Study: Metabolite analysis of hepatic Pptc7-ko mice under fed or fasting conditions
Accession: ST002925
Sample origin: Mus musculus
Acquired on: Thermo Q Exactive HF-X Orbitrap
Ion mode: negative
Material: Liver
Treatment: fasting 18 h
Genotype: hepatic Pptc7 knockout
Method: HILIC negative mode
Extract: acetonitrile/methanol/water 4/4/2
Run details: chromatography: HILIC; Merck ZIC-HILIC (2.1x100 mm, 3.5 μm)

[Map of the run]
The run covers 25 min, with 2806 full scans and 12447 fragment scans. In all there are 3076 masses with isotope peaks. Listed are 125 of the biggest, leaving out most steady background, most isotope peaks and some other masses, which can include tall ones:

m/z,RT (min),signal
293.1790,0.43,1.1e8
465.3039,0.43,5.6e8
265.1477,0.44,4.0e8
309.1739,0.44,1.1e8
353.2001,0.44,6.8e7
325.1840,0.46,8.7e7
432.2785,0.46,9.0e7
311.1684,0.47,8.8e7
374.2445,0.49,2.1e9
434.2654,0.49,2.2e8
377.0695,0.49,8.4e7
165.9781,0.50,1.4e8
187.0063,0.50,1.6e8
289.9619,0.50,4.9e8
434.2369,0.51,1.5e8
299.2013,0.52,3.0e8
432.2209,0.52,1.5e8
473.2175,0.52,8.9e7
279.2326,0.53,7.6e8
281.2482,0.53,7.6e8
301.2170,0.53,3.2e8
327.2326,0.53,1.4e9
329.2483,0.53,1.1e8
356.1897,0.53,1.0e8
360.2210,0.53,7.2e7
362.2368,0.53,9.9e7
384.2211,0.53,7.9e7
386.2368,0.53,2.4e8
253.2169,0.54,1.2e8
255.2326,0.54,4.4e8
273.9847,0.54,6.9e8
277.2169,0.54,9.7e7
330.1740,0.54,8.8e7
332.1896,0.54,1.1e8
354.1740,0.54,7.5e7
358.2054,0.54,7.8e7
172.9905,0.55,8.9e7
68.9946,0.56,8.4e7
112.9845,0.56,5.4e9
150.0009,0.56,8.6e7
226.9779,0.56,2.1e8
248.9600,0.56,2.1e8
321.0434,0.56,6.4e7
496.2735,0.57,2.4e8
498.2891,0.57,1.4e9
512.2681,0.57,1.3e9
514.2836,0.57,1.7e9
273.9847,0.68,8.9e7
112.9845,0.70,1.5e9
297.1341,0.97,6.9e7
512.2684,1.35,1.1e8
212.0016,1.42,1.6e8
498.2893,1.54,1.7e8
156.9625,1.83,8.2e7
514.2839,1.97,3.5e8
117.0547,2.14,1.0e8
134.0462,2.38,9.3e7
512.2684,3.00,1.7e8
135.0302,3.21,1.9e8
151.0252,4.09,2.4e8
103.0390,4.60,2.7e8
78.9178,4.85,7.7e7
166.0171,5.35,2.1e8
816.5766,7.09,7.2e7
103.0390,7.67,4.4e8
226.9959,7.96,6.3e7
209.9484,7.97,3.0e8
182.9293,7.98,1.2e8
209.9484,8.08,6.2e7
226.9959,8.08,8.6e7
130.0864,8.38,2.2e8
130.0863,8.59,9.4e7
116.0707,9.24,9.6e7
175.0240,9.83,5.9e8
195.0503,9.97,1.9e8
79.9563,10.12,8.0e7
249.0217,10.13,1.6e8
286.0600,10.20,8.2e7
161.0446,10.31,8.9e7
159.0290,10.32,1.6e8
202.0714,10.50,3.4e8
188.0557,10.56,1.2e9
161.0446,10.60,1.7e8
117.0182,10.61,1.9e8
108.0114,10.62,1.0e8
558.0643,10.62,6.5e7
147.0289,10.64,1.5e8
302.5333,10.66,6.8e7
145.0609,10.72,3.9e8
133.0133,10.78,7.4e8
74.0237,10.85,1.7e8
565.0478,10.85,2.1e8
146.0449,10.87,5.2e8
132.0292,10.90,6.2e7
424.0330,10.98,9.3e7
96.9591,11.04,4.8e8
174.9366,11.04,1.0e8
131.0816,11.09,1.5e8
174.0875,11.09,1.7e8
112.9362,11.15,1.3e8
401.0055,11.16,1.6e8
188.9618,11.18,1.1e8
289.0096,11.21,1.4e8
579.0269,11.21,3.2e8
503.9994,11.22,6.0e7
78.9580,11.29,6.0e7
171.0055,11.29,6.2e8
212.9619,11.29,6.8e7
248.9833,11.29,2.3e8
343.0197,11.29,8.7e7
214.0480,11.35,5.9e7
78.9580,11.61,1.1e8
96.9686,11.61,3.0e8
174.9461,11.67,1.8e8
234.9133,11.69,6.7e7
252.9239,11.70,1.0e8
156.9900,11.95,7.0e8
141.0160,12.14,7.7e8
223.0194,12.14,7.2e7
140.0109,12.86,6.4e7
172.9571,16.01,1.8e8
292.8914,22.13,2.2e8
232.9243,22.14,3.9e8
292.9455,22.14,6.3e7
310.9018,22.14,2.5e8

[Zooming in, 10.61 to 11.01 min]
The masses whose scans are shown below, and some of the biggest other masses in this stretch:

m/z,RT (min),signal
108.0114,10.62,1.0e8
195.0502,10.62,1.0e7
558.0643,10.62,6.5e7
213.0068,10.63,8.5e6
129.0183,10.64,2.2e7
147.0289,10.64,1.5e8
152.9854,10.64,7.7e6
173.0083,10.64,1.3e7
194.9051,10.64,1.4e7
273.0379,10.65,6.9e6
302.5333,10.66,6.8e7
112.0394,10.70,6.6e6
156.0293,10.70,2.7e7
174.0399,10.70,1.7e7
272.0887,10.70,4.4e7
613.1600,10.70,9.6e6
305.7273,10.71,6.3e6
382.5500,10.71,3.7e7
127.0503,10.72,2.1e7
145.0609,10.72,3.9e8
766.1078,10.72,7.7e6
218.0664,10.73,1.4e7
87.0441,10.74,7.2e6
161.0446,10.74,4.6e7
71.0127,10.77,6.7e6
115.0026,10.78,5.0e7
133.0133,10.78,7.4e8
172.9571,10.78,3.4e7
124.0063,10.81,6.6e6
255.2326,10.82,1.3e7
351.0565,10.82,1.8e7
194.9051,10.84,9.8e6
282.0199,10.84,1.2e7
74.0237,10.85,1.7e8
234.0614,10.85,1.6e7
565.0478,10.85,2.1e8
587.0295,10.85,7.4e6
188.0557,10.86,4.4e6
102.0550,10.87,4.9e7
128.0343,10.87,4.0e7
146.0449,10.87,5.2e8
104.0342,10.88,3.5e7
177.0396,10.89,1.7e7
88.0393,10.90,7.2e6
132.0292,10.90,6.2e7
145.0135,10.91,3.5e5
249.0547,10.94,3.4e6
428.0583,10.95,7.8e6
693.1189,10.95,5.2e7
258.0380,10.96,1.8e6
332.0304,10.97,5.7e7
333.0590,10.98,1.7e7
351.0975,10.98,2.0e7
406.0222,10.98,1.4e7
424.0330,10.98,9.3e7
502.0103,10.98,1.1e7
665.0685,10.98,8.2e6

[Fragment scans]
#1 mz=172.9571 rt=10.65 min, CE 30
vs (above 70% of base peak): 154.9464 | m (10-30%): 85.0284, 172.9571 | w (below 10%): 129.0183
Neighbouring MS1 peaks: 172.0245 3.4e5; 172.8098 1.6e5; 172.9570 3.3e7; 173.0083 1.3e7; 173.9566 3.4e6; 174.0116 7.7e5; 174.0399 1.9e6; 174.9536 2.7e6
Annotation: Likely inorganic or metal-containing ion. Confidence 0.80.

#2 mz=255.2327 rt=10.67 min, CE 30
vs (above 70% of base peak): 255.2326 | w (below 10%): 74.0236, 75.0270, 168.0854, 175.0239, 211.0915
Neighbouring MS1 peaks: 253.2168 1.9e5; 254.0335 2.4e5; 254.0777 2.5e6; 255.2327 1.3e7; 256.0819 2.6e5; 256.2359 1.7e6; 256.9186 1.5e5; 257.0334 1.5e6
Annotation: The ion is C16H31O2-.

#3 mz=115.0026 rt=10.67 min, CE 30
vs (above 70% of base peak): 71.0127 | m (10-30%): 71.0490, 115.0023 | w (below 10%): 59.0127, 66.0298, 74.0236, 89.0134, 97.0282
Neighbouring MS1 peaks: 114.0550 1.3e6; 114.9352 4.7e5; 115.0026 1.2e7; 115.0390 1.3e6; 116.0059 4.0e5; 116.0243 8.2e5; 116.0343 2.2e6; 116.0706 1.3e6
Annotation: Losses from the precursor: CO2 to 71.0127.

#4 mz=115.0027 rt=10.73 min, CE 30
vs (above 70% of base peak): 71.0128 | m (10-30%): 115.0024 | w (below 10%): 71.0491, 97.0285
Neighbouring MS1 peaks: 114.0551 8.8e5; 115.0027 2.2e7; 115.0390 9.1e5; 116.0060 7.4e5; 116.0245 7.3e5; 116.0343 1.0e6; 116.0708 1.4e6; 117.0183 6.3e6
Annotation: [M-H]- of C4H4O4, probably Fumaric acid, O=C(O)C=CC(=O)O. Confidence 0.81.
Ranked candidates for C4H4O4 [M-H]-:
  Fumaric acid, O=C(O)C=CC(=O)O, p=0.81
  other, p=0.19
Annotated peaks:
  115.0024 = C4H3O4- precursor
  71.0128 = C3H3O2- loss of CO2

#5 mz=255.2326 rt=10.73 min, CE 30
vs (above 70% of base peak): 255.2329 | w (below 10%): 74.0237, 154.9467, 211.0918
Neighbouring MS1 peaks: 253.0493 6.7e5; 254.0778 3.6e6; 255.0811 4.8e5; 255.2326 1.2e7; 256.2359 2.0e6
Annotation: Tentative composition C16H31O2-. This scan alone may not settle the call.

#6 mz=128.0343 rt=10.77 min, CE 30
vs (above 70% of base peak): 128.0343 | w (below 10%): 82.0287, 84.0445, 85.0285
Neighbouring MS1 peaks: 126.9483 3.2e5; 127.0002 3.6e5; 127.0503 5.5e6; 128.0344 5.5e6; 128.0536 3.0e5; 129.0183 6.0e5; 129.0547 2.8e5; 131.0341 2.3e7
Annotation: Tentative composition C5H6NO3-. This scan alone may not settle the call. Confidence 0.89.
Annotated peaks:
  128.0343 = C5H6NO3- precursor
  85.0285 = C4H5O2- loss of HNCO
  84.0445 = C4H6NO- loss of CO2
  82.0287 = C4H4NO- loss of CH2O2

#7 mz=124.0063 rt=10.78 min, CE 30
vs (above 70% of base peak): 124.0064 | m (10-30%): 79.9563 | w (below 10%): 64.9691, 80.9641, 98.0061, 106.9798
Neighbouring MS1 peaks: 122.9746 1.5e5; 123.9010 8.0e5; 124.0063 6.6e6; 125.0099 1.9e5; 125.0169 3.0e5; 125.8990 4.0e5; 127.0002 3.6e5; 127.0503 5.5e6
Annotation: Likely inorganic or metal-containing ion. Confidence 0.80.

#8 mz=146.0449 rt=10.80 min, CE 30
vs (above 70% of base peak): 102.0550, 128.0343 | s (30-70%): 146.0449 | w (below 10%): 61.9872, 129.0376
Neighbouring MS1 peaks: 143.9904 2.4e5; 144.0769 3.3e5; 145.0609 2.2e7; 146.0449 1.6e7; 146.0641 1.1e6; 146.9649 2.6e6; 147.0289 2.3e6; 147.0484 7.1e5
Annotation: [M-H]- of C5H9NO4, probably glutamic acid, NC(CCC(=O)O)C(=O)O. Confidence 0.90. Likely class: Carboxylic acids and derivatives.
Ranked candidates for C5H9NO4 [M-H]-:
  glutamic acid, NC(CCC(=O)O)C(=O)O, p=0.90
  other, p=0.10
Annotated peaks:
  146.0449 = C5H8NO4- precursor
  128.0343 = C5H6NO3- loss of H2O
  102.0550 = C4H8NO2- loss of CO2

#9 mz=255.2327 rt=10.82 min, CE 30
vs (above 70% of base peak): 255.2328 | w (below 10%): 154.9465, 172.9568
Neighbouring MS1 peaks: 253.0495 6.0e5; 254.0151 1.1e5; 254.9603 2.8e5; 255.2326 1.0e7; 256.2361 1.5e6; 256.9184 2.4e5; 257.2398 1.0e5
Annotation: Tentative composition C16H31O2-.

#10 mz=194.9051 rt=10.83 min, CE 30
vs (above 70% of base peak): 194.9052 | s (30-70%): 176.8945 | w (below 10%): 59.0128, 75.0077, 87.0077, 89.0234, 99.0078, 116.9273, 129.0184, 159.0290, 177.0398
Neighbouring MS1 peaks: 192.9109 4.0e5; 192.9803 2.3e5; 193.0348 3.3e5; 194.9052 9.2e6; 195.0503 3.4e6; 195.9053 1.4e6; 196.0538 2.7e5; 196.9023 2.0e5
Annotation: Likely inorganic or metal-containing ion. This scan alone may not settle the call. Confidence 0.78.

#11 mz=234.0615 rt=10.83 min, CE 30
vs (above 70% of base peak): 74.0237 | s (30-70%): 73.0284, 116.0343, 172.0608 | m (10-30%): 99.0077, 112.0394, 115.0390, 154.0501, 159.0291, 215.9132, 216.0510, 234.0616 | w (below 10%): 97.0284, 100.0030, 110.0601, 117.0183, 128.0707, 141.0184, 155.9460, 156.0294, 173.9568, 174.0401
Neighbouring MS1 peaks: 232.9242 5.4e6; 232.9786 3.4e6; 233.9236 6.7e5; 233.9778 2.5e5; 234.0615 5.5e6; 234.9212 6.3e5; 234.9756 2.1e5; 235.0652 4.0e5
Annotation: The ion is C8H12NO7-. Confidence 0.99. Likely class: Carboxylic acids and derivatives.
Annotated peaks:
  234.0616 = C8H12NO7- precursor
  216.0510 = C8H10NO6- loss of H2O
  174.0401 = C6H8NO5- loss of C2H4O2
  172.0608 = C7H10NO4- loss of CH2O3
  159.0291 = C6H7O5- loss of C2H5NO2
  154.0501 = C7H8NO3- loss of CH4O4
  141.0184 = C6H5O4- loss of C2H7NO3
  128.0707 = C6H10NO2-
  117.0183 = C4H5O4-
  116.0343 = C4H6NO3-
  115.0390 = C5H7O3-
  112.0394 = C5H6NO2-
  110.0601 = C6H8NO-
  99.0077 = C4H3O3-
  97.0284 = C5H5O2-
  74.0237 = C2H4NO2-
  73.0284 = C3H5O2-

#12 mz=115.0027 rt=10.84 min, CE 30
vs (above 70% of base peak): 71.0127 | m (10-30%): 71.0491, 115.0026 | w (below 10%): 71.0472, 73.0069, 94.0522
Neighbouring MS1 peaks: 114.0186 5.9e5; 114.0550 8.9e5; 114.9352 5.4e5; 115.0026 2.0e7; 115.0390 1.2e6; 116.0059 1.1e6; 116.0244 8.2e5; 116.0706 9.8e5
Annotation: Losses from the precursor: CO2 to 71.0127.

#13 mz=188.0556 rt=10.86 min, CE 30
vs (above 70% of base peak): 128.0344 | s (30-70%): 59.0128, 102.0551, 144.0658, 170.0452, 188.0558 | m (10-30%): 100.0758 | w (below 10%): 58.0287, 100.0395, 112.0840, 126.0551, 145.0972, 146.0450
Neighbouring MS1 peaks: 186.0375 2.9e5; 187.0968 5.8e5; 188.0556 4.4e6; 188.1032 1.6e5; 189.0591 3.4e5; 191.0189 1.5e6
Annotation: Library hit: N-acetyl-dl-glutamic acid; C7H11NO5; [M-H]-; CC(O)=NC(CCC(=O)O)C(=O)O. (Carboxylic acids and derivatives).
Annotated peaks:
  188.0558 = C7H10NO5- precursor
  170.0452 = C7H8NO4- loss of H2O
  146.0450 = C5H8NO4- loss of C2H2O
  144.0658 = C6H10NO3- loss of CO2
  128.0344 = C5H6NO3- loss of C2H4O2
  126.0551 = C6H8NO2- loss of CH2O3
  102.0551 = C4H8NO2- loss of C3H2O3
  100.0758 = C5H10NO- loss of C2O4
  100.0395 = C4H6NO2- loss of C3H4O3
  59.0128 = C2H3O2- acetate or sugar cross-ring ion
  58.0287 = C2H4NO-

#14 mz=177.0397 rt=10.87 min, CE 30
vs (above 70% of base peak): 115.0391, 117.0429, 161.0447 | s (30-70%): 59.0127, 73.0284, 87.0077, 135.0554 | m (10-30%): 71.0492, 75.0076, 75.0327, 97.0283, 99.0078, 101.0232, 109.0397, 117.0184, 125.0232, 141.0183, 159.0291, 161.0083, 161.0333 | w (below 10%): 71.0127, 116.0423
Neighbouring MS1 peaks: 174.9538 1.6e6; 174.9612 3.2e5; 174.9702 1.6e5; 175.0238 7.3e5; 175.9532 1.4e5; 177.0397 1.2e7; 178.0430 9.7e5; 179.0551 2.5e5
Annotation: The ion is C6H9O6-. Confidence 0.92.
Annotated peaks:
  161.0083 = C5H5O6- loss of CH4
  159.0291 = C6H7O5- loss of H2O
  141.0183 = C6H5O4- loss of 2 H2O
  117.0184 = C4H5O4- loss of C2H4O2
  115.0391 = C5H7O3- loss of CH2O3
  101.0232 = C4H5O3- loss of C2H4O3
  99.0078 = C4H3O3- loss of C2H6O3
  97.0283 = C5H5O2- loss of CH4O4
  87.0077 = C3H3O3- loss of C3H6O3
  75.0076 = C2H3O3-
  73.0284 = C3H5O2-
  71.0492 = C4H7O-
  71.0127 = C3H3O2-
  59.0127 = C2H3O2-

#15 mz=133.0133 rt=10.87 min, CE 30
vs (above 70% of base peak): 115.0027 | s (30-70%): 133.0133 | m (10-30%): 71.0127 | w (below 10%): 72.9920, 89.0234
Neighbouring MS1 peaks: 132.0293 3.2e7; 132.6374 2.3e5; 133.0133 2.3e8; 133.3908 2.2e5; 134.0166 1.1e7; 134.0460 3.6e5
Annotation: Tentatively Malic acid, O=C(O)CC(O)C(=O)O (C4H6O5, [M-H]-). Confidence 0.55. Likely class: Hydroxy acids and derivatives.
Ranked candidates for C4H6O5 [M-H]-:
  Malic acid, O=C(O)CC(O)C(=O)O, p=0.55
  2,3-dihydroxy-4-oxobutanoic acid, O=CC(O)C(O)C(=O)O, p=0.03
  other, p=0.42
Annotated peaks:
  133.0133 = C4H5O5- precursor
  115.0027 = C4H3O4- loss of H2O
  89.0234 = C3H5O3- loss of CO2
  72.9920 = C2HO3- loss of C2H4O2
  71.0127 = C3H3O2- loss of CH2O3

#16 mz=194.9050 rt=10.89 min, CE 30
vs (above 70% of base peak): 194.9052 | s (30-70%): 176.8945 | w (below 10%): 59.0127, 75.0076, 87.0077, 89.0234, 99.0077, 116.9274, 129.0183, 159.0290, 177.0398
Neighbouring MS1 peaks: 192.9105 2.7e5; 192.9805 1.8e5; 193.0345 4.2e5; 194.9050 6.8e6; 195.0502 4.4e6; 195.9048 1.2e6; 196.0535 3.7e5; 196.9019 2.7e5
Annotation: Likely inorganic or metal-containing ion. This scan alone may not settle the call. Confidence 0.78.

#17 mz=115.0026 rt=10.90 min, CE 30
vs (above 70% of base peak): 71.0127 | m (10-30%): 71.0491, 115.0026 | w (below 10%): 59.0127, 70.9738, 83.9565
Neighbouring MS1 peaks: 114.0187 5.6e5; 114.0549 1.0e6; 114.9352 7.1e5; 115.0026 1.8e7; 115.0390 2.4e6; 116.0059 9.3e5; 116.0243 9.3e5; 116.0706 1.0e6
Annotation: Comes out with scan 15, and together they fit one molecule, C4H6O5, as [M-H]- there and [M-H-H2O]- here. Without that clue: Tentatively Fumaric acid, O=C(O)C=CC(=O)O (C4H4O4, [M-H]-). Confidence 0.56.
Ranked candidates for C4H4O4 [M-H]-:
  Fumaric acid, O=C(O)C=CC(=O)O, p=0.56
  5,5-dihydroxyfuran-2-one, O=C1C=CC(O)(O)O1, p=0.04
  other, p=0.40
Annotated peaks:
  115.0026 = C4H3O4- precursor
  71.0127 = C3H3O2- loss of CO2

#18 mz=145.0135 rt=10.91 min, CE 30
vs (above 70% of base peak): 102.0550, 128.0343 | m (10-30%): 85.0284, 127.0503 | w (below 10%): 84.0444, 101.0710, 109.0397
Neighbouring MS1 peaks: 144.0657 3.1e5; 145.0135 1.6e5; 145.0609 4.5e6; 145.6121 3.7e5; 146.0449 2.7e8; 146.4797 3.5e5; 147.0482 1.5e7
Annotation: Not annotated. The spectrum may be mixed.

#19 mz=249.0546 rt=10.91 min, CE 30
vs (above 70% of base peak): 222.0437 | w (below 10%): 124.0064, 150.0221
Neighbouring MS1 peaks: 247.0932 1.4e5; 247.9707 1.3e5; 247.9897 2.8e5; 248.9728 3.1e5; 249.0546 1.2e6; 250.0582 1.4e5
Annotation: Ranked ion formulas (unconfirmed): C8H13N2O5S- 0.80. If right, neutral C8H14N2O5S, [M-H]-. If C8H13N2O5S-: fragments: 222.0437 C7H12NO5S-, 150.0221 C4H8NO3S-.

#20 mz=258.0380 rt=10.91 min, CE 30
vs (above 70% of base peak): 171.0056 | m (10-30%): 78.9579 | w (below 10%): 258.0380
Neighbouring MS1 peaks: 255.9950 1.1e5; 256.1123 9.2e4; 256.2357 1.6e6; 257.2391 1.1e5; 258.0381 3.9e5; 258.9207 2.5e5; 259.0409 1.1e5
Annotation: Unassigned.

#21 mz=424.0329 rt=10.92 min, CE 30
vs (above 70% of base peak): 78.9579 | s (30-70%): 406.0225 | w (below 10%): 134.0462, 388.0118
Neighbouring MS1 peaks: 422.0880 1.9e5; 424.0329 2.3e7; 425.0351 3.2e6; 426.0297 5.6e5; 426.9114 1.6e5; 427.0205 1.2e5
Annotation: Ion C11H15N5O9PS-, likely [M-H]- of C11H16N5O9PS; structure open. Confidence 0.73.
Ranked candidates for C11H16N5O9PS [M-H]-:
  Nc1ncnc2c1ncn2C1OC(COP(=O)(O)CS(=O)(=O)O)C(O)C1O, p=0.21
  Nc1ncnc2c1ncn2C1OC(COS(=O)(=O)CP(=O)(O)O)C(O)C1O (in silico), p=0.03
  other, p=0.76
Annotated peaks:
  78.9579 = O3P-

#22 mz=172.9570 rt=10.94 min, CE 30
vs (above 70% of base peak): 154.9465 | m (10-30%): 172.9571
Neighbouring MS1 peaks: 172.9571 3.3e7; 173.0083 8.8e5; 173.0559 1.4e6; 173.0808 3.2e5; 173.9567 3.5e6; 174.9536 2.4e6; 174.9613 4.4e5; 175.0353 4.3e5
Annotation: Likely inorganic or metal-containing ion. This scan alone may not settle the call. Confidence 0.77.

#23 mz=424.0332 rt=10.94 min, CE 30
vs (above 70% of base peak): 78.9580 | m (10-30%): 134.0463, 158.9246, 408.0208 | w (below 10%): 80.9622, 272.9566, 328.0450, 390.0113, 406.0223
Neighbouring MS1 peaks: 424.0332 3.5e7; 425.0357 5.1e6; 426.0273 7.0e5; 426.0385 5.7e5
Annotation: Tentative composition C11H15N5O9PS-. This scan alone may not settle the call. Confidence 0.72.
Ranked candidates for C11H16N5O9PS [M-H]-:
  Nc1ncnc2c1ncn2C1OC(COP(=O)(O)CS(=O)(=O)O)C(O)C1O, p=0.13
  other, p=0.87
Annotated peaks:
  406.0223 = C11H13N5O8PS- loss of H2O
  134.0463 = C5H4N5-
  78.9580 = O3P-

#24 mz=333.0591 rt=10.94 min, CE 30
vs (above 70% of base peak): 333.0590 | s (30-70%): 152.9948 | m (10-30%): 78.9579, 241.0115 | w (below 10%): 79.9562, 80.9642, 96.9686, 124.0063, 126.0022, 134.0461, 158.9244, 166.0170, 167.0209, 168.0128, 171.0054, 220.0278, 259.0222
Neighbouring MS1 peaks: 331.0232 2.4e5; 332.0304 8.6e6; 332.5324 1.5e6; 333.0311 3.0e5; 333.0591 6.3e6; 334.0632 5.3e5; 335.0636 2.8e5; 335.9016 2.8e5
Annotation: Ion C9H18O11P-, likely [M-H]- of C9H19O11P; structure open. Confidence 0.98.
Ranked candidates for C9H19O11P [M-H]-:
  Glycerylphosphoinositol, O=P(O)(OCC(O)CO)OC1C(O)C(O)C(O)C(O)C1O, p=0.49
  O=P(O)(OCC(O)CO)OC1OC(CO)C(O)C(O)C1O, p=0.07
  O=P(O)(OC(CO)CO)OC1C(O)C(O)C(O)C(O)C1O (in silico), p=0.03
  other, p=0.41
Annotated peaks:
  333.0590 = C9H18O11P- precursor
  241.0115 = C6H10O8P- loss of C3H8O3
  171.0054 = C3H8O6P-
  152.9948 = C3H6O5P-
  96.9686 = H2O4P-
  78.9579 = O3P-

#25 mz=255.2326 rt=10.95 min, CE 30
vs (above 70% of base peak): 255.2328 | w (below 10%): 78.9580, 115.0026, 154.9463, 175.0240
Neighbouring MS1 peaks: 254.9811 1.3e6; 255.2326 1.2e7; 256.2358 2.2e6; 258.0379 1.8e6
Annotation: Ion C16H31O2-, likely [M-H]- of C16H32O2; structure open.

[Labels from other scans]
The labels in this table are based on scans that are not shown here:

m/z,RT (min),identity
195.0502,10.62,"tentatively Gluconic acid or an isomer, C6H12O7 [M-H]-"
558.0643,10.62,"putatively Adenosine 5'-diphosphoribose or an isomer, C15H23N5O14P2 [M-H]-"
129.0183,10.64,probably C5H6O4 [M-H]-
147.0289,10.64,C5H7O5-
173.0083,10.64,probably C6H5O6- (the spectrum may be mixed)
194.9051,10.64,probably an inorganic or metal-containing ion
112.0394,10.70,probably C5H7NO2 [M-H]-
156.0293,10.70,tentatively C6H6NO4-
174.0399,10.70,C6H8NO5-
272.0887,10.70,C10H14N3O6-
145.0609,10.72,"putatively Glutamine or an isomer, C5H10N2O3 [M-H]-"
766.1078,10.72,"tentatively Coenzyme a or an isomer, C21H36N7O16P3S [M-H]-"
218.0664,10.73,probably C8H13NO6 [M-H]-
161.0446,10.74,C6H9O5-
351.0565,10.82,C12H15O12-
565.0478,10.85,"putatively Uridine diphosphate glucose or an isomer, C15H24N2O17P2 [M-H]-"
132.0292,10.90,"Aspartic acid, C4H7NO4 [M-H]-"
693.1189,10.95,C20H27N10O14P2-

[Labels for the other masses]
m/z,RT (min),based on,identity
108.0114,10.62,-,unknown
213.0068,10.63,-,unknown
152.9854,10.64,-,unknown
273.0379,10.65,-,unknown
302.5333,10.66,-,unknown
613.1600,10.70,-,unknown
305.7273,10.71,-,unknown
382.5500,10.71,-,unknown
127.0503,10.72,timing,probably [M-H-H2O]- of the molecule that gives 145.0609 (putatively Glutamine or an isomer)
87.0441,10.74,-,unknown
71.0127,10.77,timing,probably an in-source fragment of the molecule that gives 133.0133 (tentatively Malic acid)
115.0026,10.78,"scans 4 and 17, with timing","likely Fumaric acid, C4H4O4 [M-H]-, though it may just be [M-H-H2O]- of the molecule that gives 133.0133 (tentatively Malic acid)"
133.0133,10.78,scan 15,"tentatively Malic acid, C4H6O5 [M-H]-"
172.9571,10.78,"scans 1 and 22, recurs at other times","probably an inorganic or metal-containing ion (perhaps background, or a peak's tail)"
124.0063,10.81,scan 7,probably an inorganic or metal-containing ion
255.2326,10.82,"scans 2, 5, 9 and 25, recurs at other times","probably C16H32O2 [M-H]- (perhaps background, or a peak's tail)"
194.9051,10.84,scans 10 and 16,probably an inorganic or metal-containing ion
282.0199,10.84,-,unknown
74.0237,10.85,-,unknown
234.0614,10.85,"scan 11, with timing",probably [M+HCOO]- of the molecule that gives 188.0557 (putatively N-acetyl-dl-glutamic acid)
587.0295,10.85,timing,probably [M+Na-2H]- of the molecule that gives 565.0478 (putatively Uridine diphosphate glucose or an isomer)
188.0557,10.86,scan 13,"putatively N-acetyl-dl-glutamic acid, C7H11NO5 [M-H]-"
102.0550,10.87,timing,probably an in-source fragment of the molecule that gives 146.0449 (likely glutamic acid)
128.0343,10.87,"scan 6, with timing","C5H6NO3-, probably an in-source fragment of the molecule that gives 146.0449 (likely glutamic acid)"
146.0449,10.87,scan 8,"likely glutamic acid, C5H9NO4 [M-H]-"
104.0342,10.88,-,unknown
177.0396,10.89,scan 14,C6H9O6-
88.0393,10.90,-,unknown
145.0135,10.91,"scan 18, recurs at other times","unknown (perhaps background, or a peak's tail)"
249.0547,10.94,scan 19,unknown
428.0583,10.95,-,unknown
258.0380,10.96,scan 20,unknown
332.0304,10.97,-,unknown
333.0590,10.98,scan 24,probably C9H19O11P [M-H]-
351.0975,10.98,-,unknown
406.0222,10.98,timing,probably [M-H-H2O]- of the molecule that gives 424.0330 (C11H16N5O9PS)
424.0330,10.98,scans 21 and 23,probably C11H16N5O9PS [M-H]-
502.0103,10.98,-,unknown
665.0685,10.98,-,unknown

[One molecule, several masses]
- At 10.72 min, 2 masses probably come from one molecule, putatively Glutamine or an isomer (C5H10N2O3): 145.0609 [M-H]- and 127.0503 [M-H-H2O]-.
- At 10.78 min, 2 masses probably come from one molecule, tentatively Malic acid (C4H6O5): 133.0133 [M-H]- and 71.0127 fragment.
- At 10.85 min, 2 masses probably come from one molecule, putatively Uridine diphosphate glucose or an isomer (C15H24N2O17P2): 565.0478 [M-H]- and 587.0295 [M+Na-2H]-.
- At 10.86 min, 2 masses probably come from one molecule, putatively N-acetyl-dl-glutamic acid (C7H11NO5): 188.0557 [M-H]- and 234.0614 [M+HCOO]-.
- At 10.87 min, 3 masses probably come from one molecule, likely glutamic acid (C5H9NO4): 146.0449 [M-H]-, 102.0550 fragment and 128.0343 fragment.
- At 10.98 min, 2 masses probably come from one molecule, C11H16N5O9PS: 424.0330 [M-H]- and 406.0222 [M-H-H2O]-.